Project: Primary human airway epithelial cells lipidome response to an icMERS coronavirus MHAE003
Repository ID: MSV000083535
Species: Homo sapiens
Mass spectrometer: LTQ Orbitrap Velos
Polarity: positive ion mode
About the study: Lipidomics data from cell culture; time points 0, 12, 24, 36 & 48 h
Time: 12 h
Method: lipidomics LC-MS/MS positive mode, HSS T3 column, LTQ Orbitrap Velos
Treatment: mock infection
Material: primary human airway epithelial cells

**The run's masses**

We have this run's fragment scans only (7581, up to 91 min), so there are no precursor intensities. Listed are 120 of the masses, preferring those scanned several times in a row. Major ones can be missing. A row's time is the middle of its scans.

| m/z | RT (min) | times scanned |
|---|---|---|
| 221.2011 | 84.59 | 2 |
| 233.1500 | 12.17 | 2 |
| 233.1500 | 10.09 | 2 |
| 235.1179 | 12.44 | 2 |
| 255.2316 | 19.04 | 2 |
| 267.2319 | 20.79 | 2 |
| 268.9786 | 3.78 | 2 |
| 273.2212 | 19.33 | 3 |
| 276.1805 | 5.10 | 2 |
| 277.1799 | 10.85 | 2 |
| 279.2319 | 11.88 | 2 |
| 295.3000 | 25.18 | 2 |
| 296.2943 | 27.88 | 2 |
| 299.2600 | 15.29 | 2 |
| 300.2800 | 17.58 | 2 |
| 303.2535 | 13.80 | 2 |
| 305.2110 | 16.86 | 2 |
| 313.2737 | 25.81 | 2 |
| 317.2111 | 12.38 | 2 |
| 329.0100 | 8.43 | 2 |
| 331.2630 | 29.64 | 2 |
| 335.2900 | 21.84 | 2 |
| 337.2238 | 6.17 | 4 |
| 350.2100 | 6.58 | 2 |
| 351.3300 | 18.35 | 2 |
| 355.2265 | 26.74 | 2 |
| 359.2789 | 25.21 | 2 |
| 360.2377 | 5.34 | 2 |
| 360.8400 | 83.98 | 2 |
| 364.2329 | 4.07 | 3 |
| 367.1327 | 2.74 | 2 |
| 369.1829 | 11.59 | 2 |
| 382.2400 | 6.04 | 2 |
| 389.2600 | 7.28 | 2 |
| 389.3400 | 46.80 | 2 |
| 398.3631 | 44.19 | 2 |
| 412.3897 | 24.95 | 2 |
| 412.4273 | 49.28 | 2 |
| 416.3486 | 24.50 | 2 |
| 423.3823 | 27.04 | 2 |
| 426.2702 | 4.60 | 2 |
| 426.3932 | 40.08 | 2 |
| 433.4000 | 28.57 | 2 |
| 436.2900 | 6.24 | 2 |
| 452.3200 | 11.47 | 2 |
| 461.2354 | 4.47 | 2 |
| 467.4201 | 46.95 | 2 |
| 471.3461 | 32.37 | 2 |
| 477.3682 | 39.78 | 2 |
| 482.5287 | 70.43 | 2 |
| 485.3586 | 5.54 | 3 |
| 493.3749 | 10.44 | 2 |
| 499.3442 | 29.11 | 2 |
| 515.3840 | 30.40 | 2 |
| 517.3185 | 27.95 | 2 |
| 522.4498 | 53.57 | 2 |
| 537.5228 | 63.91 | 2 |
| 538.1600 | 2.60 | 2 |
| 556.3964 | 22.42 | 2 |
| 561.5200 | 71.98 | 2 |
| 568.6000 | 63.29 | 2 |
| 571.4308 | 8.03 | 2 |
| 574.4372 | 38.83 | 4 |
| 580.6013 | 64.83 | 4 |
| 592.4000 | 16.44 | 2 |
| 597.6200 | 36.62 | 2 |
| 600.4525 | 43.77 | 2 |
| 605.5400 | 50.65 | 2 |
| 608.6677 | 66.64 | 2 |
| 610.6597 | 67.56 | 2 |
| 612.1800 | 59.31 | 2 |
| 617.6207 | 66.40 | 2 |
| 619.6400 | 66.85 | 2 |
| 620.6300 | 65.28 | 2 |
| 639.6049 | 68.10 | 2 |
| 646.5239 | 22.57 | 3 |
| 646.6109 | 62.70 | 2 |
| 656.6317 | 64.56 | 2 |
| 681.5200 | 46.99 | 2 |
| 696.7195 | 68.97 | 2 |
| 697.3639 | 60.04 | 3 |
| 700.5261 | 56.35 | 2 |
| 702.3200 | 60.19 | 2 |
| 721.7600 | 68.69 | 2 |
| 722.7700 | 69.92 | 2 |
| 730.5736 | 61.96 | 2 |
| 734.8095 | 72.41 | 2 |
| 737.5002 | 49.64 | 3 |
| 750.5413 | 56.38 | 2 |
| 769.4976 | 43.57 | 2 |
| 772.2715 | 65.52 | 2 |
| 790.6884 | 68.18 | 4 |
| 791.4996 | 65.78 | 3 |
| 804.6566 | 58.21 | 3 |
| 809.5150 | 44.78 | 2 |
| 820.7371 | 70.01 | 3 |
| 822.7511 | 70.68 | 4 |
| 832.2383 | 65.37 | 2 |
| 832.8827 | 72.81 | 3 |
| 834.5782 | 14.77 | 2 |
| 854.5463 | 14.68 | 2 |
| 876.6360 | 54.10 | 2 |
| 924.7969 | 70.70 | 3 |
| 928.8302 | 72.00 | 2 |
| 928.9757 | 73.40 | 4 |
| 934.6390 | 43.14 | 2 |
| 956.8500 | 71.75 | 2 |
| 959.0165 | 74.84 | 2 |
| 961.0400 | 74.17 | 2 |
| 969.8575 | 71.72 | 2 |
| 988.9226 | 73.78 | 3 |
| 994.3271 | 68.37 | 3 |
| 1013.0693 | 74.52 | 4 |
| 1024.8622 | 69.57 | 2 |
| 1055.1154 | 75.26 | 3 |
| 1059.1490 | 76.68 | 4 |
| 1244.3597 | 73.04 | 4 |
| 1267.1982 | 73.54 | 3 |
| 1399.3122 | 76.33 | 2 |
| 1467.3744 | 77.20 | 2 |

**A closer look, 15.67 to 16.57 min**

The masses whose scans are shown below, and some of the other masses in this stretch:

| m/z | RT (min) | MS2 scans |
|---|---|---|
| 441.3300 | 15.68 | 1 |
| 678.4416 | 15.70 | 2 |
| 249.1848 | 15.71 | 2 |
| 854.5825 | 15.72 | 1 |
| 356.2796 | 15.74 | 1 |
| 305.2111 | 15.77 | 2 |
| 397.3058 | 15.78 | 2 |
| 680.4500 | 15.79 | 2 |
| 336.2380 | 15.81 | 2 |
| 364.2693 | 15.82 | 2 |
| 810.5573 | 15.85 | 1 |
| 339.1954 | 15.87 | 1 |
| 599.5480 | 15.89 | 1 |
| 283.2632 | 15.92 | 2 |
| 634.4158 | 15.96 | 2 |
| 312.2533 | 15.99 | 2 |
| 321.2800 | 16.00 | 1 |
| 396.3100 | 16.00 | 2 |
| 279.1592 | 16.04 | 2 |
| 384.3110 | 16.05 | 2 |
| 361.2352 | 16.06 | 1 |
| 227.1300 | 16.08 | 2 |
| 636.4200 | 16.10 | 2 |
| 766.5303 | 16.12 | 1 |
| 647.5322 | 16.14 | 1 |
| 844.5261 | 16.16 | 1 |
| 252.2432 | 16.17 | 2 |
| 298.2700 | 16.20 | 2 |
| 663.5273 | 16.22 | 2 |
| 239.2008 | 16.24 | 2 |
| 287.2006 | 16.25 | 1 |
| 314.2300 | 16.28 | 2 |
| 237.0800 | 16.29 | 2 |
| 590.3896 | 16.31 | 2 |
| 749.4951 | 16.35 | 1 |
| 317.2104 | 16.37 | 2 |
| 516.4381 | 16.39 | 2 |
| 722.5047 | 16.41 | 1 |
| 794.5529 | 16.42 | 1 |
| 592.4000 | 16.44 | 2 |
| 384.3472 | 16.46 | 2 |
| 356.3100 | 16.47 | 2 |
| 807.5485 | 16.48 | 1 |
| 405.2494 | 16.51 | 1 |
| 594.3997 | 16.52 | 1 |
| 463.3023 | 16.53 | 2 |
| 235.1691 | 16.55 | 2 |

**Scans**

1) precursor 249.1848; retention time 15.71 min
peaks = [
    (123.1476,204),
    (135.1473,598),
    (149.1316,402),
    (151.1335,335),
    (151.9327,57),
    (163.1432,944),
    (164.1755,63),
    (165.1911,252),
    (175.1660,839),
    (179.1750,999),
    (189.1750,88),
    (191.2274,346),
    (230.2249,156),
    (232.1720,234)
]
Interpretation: Ion formula C16H25O2+; adduct and structure open. A better scan would help confirm this. Much of the strong signal is not assigned to this ion.

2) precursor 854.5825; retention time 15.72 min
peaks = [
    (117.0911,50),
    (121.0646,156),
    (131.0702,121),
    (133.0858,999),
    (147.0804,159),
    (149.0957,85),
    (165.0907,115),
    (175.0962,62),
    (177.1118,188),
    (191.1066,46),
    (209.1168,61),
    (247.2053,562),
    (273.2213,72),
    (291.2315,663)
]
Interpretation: Tentatively CCCCCCCCCc1ccc(OCCOCCOCCOCCOCCOCCOCCOCCOCCOCCOCCOCCOCCOCCO)cc1 or a related isomer (C43H80O15, [M+NH4]+). Confidence 0.52.
Peak formulas, by exact mass:
  m/z 117.0911 C6H13O2+
  m/z 121.0646 C8H9O+
  m/z 131.0702 C6H11O3+
  m/z 133.0858 C6H13O3+
  m/z 147.0804 C10H11O+
  m/z 149.0957 C10H13O+
  m/z 165.0907 C10H13O2+
  m/z 175.0962 C8H15O4+
  m/z 177.1118 C8H17O4+
  m/z 191.1066 C12H15O2+
  m/z 209.1168 C12H17O3+
  m/z 247.2053 C17H27O+
  m/z 273.2213 C19H29O+
  m/z 291.2315 C19H31O2+
Ranked candidates for C43H80O15 [M+NH4]+:
  0.23 CCCCCCCCCc1ccc(OCCOCCOCCOCCOCCOCCOCCOCCOCCOCCOCCOCCOCCOCCO)cc1
  0.04 CCC(C)CCC(CC)c1ccc(OCCOCCOCCOCCOCCOCCOCCOCCOCCOCCOCCOCCOCCOCCO)cc1
  0.03 CCCCCCC(C)(C)c1ccc(OCCOCCOCCOCCOCCOCCOCCOCCOCCOCCOCCOCCOCCOCCO)cc1
  0.70 not listed

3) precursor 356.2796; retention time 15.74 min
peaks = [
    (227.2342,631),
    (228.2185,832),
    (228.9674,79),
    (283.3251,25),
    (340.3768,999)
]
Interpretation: Tentative composition C20H38NO4+. A better scan would help confirm this. Much of the strong signal is not assigned to this ion.

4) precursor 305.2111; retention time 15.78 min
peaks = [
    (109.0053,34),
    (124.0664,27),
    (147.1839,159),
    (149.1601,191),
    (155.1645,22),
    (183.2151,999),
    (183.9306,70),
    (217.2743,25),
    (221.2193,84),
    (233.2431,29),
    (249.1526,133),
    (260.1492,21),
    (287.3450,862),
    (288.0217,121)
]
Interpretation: Ion formula C19H29O3+; adduct and structure open. A better scan would help confirm this. Much of the strong signal is not assigned to this ion.

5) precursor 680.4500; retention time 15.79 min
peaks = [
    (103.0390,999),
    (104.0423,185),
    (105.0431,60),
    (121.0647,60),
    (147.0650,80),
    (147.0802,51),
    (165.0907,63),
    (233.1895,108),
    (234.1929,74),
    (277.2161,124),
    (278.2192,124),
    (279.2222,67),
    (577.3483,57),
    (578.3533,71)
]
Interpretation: Tentative composition C34H64NO12+. What was isolated is the M+2 isotope of that ion. Confidence 0.57.

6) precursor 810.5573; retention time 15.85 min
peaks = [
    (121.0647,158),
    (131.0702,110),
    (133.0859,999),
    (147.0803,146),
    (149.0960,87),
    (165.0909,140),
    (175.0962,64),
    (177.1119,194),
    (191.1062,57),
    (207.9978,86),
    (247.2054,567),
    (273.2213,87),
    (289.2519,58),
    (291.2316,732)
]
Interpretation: Tentatively CCCCCCCCCc1ccc(OCCOCCOCCOCCOCCOCCOCCOCCOCCOCCOCCOCCOCCO)cc1 or a related isomer (C41H76O14, [M+NH4]+). Confidence 0.53.
Peak formulas, by exact mass:
  m/z 121.0647 C8H9O+
  m/z 131.0702 C6H11O3+
  m/z 133.0859 C6H13O3+
  m/z 147.0803 C10H11O+
  m/z 149.0960 C10H13O+
  m/z 165.0909 C10H13O2+
  m/z 175.0962 C8H15O4+
  m/z 177.1119 C8H17O4+
  m/z 191.1062 C12H15O2+
  m/z 247.2054 C17H27O+
  m/z 273.2213 C19H29O+
  m/z 289.2519 C20H33O+
  m/z 291.2316 C19H31O2+
Ranked candidates for C41H76O14 [M+NH4]+:
  0.38 CCCCCCCCCc1ccc(OCCOCCOCCOCCOCCOCCOCCOCCOCCOCCOCCOCCOCCO)cc1
  0.06 CCC(C)CCC(CC)c1ccc(OCCOCCOCCOCCOCCOCCOCCOCCOCCOCCOCCOCCOCCO)cc1
  0.05 CCCCCCC(C)(C)c1ccc(OCCOCCOCCOCCOCCOCCOCCOCCOCCOCCOCCOCCOCCO)cc1
  0.04 CCCCCC(C)(CC)c1ccc(OCCOCCOCCOCCOCCOCCOCCOCCOCCOCCOCCOCCOCCO)cc1
  0.47 not listed

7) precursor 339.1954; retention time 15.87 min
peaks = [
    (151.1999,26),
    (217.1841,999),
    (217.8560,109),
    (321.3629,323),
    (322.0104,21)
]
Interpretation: Ion formula C22H27O3+; adduct and structure open. A better scan would help confirm this. Much of the strong signal is not assigned to this ion.

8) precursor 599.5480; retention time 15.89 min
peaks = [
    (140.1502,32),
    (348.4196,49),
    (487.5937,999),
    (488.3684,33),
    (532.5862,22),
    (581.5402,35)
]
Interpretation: Reads as inorganic or metal-containing ion. Confidence 0.80.

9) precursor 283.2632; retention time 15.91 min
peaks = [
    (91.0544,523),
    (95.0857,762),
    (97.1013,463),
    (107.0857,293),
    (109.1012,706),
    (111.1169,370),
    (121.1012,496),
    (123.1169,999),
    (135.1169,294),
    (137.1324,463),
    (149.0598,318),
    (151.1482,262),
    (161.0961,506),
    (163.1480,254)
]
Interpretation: Ion C18H35O2+, likely [M+H]+ of C18H34O2; structure open. Confidence 0.88.
Peak formulas, by exact mass:
  m/z 91.0544 C7H7+
  m/z 95.0857 C7H11+
  m/z 97.1013 C7H13+
  m/z 107.0857 C8H11+
  m/z 109.1012 C8H13+
  m/z 111.1169 C8H15+
  m/z 121.1012 C9H13+
  m/z 123.1169 C9H15+
  m/z 135.1169 C10H15+
  m/z 137.1324 C10H17+
  m/z 151.1482 C11H19+

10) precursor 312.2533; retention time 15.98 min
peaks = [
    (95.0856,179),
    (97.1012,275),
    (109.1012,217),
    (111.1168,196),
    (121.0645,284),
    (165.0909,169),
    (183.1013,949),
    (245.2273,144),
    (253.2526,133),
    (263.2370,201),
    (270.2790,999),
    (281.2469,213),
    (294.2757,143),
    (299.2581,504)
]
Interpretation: Tentative composition C18H34NO3+. A better scan would help confirm this. Confidence 0.51.
Peak formulas, by exact mass:
  m/z 95.0856 C7H11+
  m/z 97.1012 C7H13+
  m/z 109.1012 C8H13+
  m/z 111.1168 C8H15+
  m/z 121.0645 C8H9O+
  m/z 165.0909 C10H13O2+
  m/z 183.1013 C10H15O3+
  m/z 253.2526 C17H33O+ (CHNO2 lost)

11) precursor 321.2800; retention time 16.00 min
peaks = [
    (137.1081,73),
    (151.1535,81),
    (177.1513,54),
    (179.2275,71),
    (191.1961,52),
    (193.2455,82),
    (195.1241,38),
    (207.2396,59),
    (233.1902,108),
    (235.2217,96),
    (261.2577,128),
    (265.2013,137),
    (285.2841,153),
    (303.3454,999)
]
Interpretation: Tentative composition C21H37O2+. A better scan would help confirm this. Much of the strong signal is not assigned to this ion.

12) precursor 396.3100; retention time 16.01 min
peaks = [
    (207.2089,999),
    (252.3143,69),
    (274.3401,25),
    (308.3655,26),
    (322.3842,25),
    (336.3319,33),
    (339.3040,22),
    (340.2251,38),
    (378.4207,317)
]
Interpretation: Tentative composition C23H42NO4+.

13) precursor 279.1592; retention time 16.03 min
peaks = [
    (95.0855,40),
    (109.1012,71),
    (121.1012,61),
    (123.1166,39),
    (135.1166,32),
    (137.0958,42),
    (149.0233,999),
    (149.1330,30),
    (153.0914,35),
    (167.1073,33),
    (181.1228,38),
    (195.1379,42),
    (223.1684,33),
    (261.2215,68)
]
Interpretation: Ion C16H23O4+, likely [M+H]+ of C16H22O4; structure open. Confidence 0.93.
Peak formulas, by exact mass:
  m/z 95.0855 C7H11+
  m/z 109.1012 C8H13+
  m/z 121.1012 C9H13+
  m/z 137.0958 C9H13O+
  m/z 149.0233 C8H5O3+
  m/z 195.1379 C12H19O2+ (C4H4O2 lost)

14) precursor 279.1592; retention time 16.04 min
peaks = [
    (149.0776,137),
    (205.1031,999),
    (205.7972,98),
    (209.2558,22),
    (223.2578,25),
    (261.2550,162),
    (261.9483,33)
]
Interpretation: Ion formula C16H23O4+; adduct and structure open. A better scan would help confirm this.

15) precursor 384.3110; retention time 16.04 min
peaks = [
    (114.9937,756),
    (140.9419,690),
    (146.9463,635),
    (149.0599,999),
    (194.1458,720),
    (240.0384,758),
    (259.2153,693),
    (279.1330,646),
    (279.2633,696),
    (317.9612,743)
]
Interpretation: Tentative composition C22H42NO4+. A better scan would help confirm this. Much of the strong signal is not assigned to this ion.

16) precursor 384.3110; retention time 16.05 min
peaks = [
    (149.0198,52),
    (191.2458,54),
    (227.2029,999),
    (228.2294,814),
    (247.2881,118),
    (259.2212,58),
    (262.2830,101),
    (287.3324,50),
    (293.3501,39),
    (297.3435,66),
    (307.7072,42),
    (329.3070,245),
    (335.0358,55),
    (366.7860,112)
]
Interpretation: Tentative composition C22H42NO4+. Much of the strong signal is not assigned to this ion.

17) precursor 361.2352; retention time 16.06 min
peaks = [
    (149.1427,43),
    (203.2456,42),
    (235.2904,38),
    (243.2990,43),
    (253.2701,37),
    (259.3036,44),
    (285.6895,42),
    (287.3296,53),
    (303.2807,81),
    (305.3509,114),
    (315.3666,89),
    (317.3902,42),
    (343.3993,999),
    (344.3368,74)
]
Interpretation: Tentative composition C20H34NaO4+. This ion alone may not settle the call.

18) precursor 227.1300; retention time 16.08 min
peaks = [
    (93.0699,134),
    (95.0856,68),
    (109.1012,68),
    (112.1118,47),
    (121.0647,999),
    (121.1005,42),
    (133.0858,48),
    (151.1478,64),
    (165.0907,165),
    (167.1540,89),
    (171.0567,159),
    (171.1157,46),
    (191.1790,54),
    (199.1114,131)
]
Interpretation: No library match. Formula: undetermined. Small ions: 167.1540 C10H19N2+, 151.1478 C11H19+, 109.1012 C8H13+, 95.0856 C7H11+, 93.0699 C7H9+.

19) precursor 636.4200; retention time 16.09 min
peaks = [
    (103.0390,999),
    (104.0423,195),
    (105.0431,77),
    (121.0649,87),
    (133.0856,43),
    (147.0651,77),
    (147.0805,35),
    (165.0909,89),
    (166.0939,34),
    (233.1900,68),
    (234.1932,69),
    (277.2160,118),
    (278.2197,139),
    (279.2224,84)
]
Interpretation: Tentative composition C32H60NO11+. What was isolated is the M+2 isotope of that ion. Confidence 0.64.

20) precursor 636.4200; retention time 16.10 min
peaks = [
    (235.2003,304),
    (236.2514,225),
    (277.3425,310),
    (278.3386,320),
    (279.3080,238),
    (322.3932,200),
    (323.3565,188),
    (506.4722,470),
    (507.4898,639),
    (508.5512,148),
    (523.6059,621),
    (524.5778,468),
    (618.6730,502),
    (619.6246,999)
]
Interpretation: Tentative composition C32H60NO11+. What was isolated is the M+2 isotope of that ion.

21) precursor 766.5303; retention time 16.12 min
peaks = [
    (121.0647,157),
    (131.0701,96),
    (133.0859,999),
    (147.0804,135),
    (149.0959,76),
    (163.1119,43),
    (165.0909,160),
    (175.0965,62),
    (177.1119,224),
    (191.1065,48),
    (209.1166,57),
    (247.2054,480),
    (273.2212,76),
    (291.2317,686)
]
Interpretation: Tentatively CCCCCCCCCc1ccc(OCCOCCOCCOCCOCCOCCOCCOCCOCCOCCOCCOCCO)cc1 or a related isomer (C39H72O13, [M+NH4]+). Confidence 0.53.
Peak formulas, by exact mass:
  m/z 121.0647 C8H9O+
  m/z 131.0701 C6H11O3+
  m/z 133.0859 C6H13O3+
  m/z 147.0804 C10H11O+
  m/z 149.0959 C10H13O+
  m/z 163.1119 C11H15O+
  m/z 165.0909 C10H13O2+
  m/z 175.0965 C8H15O4+
  m/z 177.1119 C8H17O4+
  m/z 191.1065 C12H15O2+
  m/z 209.1166 C12H17O3+
  m/z 247.2054 C17H27O+
  m/z 273.2212 C19H29O+
  m/z 291.2317 C19H31O2+
Ranked candidates for C39H72O13 [M+NH4]+:
  0.36 CCCCCCCCCc1ccc(OCCOCCOCCOCCOCCOCCOCCOCCOCCOCCOCCOCCO)cc1
  0.04 CCC(C)CCC(CC)c1ccc(OCCOCCOCCOCCOCCOCCOCCOCCOCCOCCOCCOCCO)cc1
  0.03 CCCCCCC(C)(C)c1ccc(OCCOCCOCCOCCOCCOCCOCCOCCOCCOCCOCCOCCO)cc1
  0.57 not listed

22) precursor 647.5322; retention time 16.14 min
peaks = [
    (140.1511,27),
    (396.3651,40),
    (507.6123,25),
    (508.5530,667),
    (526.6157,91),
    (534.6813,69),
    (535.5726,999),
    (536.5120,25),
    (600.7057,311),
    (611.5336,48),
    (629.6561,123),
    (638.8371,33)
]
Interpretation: Reads as inorganic or metal-containing ion. Confidence 0.80.

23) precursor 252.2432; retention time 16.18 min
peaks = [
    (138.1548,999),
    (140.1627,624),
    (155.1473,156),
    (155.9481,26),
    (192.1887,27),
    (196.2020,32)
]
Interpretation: Ion formula C15H30N3+; adduct and structure open. A better scan would help confirm this. Much of the strong signal is not assigned to this ion.

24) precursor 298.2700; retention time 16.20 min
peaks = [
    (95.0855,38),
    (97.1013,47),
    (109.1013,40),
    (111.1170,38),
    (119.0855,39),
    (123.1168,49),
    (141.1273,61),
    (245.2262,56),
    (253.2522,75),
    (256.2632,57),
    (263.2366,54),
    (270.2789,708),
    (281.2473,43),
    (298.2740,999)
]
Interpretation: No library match. Formula: undetermined. Small ions: 97.1013 C7H13+, 95.0855 C7H11+.

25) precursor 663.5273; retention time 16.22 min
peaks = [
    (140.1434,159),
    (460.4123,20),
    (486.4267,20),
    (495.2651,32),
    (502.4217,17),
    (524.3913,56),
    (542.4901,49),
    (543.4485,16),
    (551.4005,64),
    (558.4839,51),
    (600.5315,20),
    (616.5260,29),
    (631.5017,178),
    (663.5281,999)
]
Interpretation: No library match. Formula: undetermined. Mass differences fit CH4O to 631.5017. Small ions: 140.1434 C9H18N+.

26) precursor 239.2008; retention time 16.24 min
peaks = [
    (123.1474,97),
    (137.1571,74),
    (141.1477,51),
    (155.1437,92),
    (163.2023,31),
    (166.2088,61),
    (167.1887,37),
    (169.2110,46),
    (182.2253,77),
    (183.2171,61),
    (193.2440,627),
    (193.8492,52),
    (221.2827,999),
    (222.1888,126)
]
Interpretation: Tentative composition C15H27O2+. A better scan would help confirm this. Much of the strong signal is not assigned to this ion.

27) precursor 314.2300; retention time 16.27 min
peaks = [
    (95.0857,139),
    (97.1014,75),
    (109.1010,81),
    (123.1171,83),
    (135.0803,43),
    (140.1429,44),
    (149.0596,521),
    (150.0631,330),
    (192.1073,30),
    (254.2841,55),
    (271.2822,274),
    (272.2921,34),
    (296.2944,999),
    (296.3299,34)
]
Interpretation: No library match. Formula: undetermined. Small ions: 109.1010 C8H13+, 97.1014 C7H13+, 95.0857 C7H11+.

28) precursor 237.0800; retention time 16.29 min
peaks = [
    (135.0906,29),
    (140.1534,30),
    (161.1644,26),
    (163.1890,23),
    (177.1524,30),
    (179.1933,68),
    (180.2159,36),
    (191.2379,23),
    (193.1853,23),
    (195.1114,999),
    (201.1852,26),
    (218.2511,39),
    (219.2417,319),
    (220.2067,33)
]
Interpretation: Tentative composition C10H13N4OS+. A better scan would help confirm this. Much of the strong signal is not assigned to this ion.

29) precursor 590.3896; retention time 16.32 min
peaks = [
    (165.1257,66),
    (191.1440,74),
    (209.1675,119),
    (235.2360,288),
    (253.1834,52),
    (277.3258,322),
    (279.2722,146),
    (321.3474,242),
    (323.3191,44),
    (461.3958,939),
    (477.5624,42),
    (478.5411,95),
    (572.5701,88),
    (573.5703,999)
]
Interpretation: Ion formula C30H56NO10+; adduct and structure open. A better scan would help confirm this. Much of the strong signal is not assigned to this ion.

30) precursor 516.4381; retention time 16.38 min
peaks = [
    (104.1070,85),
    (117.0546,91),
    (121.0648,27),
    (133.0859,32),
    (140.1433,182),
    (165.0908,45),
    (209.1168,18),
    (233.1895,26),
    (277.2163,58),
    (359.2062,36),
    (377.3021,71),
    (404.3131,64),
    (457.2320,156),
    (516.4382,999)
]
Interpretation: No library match. Formula: undetermined. Small ions: 140.1433 C9H18N+, 117.0546 C5H9O3+, 104.1070 C5H14NO+. Often a marker: 104.1070 (choline); isomers are possible.

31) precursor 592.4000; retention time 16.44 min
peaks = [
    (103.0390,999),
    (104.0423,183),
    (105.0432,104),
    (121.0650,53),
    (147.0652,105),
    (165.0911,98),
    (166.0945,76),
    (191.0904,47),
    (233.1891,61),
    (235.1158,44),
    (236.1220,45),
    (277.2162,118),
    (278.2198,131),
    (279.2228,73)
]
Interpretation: Ion C30H56NO10+, likely [M+NH4]+ of C30H52O10; structure open. What was isolated is the M+2 isotope of that ion. Confidence 0.74.

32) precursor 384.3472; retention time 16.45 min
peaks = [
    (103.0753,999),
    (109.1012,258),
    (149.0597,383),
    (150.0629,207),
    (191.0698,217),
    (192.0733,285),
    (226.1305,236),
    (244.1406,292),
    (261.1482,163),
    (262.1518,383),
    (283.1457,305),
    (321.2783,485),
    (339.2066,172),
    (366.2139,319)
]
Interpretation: Tentative composition C23H46NO3+. A better scan would help confirm this.

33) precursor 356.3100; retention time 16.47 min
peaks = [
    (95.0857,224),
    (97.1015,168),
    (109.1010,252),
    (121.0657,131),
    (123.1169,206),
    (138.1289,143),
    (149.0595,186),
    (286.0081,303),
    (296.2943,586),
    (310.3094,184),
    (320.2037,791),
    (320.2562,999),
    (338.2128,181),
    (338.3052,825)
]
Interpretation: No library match. Formula: undetermined. Small ions: 123.1169 C9H15+, 121.0657 C8H9O+, 109.1010 C8H13+, 97.1015 C7H13+, 95.0857 C7H11+.

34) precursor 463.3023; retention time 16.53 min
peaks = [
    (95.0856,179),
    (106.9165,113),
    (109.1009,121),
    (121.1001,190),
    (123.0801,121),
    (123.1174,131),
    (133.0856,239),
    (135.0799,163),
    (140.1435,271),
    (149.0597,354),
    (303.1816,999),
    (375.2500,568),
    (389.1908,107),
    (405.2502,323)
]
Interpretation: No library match. Formula: undetermined. Small ions: 140.1435 C9H18N+, 123.1174 C9H15+, 109.1009 C8H13+, 95.0856 C7H11+.

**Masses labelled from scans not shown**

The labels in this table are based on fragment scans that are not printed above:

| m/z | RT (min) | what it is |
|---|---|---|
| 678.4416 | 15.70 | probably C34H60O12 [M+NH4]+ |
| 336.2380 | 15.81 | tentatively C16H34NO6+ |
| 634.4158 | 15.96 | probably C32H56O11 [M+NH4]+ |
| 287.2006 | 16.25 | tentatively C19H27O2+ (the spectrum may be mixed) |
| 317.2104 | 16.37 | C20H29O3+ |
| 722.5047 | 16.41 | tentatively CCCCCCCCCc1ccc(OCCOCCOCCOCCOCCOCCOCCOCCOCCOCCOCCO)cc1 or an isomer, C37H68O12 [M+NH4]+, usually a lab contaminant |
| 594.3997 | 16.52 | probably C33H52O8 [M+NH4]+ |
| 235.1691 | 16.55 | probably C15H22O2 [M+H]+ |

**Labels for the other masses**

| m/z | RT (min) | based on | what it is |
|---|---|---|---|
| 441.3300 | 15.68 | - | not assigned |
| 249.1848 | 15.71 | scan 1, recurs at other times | probably C16H25O2+ (the spectrum may be mixed) (perhaps background, or a peak's tail) |
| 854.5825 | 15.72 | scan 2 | tentatively CCCCCCCCCc1ccc(OCCOCCOCCOCCOCCOCCOCCOCCOCCOCCOCCOCCOCCOCCO)cc1 or an isomer, C43H80O15 [M+NH4]+, usually a lab contaminant |
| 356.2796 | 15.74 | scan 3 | tentatively C20H38NO4+ (the spectrum may be mixed) |
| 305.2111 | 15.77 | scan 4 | probably C19H29O3+ (the spectrum may be mixed) |
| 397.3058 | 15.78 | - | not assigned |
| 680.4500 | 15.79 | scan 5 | perhaps an isotope peak of C34H64NO12+ |
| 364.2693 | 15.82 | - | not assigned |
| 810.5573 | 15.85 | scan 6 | tentatively CCCCCCCCCc1ccc(OCCOCCOCCOCCOCCOCCOCCOCCOCCOCCOCCOCCOCCO)cc1 or an isomer, C41H76O14 [M+NH4]+, usually a lab contaminant |
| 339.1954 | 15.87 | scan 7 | probably C22H27O3+ (the spectrum may be mixed) |
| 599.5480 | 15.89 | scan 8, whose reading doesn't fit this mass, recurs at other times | not assigned (perhaps background, or a peak's tail) |
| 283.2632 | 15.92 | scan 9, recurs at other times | probably C18H34O2 [M+H]+ (perhaps background, or a peak's tail) |
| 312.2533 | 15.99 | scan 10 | tentatively C18H34NO3+ |
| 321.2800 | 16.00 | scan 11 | tentatively C21H37O2+ (the spectrum may be mixed) |
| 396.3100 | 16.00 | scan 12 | tentatively C23H42NO4+ |
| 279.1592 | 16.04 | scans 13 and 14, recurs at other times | probably C16H22O4 [M+H]+ (perhaps background, or a peak's tail) |
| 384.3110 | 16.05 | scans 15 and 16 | tentatively C22H42NO4+ (the spectrum may be mixed) |
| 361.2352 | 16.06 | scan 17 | tentatively C20H34NaO4+ |
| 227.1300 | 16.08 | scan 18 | not assigned |
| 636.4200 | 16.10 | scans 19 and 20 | perhaps an isotope peak of C32H60NO11+ |
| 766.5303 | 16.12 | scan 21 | tentatively CCCCCCCCCc1ccc(OCCOCCOCCOCCOCCOCCOCCOCCOCCOCCOCCOCCO)cc1 or an isomer, C39H72O13 [M+NH4]+, usually a lab contaminant |
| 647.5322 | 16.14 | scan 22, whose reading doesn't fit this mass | not assigned |
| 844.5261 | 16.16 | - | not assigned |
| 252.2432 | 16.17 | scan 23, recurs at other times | probably C15H30N3+ (the spectrum may be mixed) (perhaps background, or a peak's tail) |
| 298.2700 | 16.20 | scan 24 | not assigned |
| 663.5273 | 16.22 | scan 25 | not assigned |
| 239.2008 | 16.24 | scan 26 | tentatively C15H27O2+ (the spectrum may be mixed) |
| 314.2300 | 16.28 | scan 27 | not assigned |
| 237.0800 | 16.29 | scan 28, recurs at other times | tentatively C10H13N4OS+ (the spectrum may be mixed) (perhaps background, or a peak's tail) |
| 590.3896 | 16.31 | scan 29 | probably C30H56NO10+ (the spectrum may be mixed) |
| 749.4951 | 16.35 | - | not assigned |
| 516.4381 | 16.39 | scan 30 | not assigned |
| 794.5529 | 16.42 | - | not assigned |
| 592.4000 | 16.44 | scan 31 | perhaps an isotope peak of C30H56NO10+ |
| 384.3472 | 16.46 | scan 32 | tentatively C23H46NO3+ |
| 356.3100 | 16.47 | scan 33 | not assigned |
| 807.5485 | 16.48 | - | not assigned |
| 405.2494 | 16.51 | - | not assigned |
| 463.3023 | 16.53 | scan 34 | not assigned |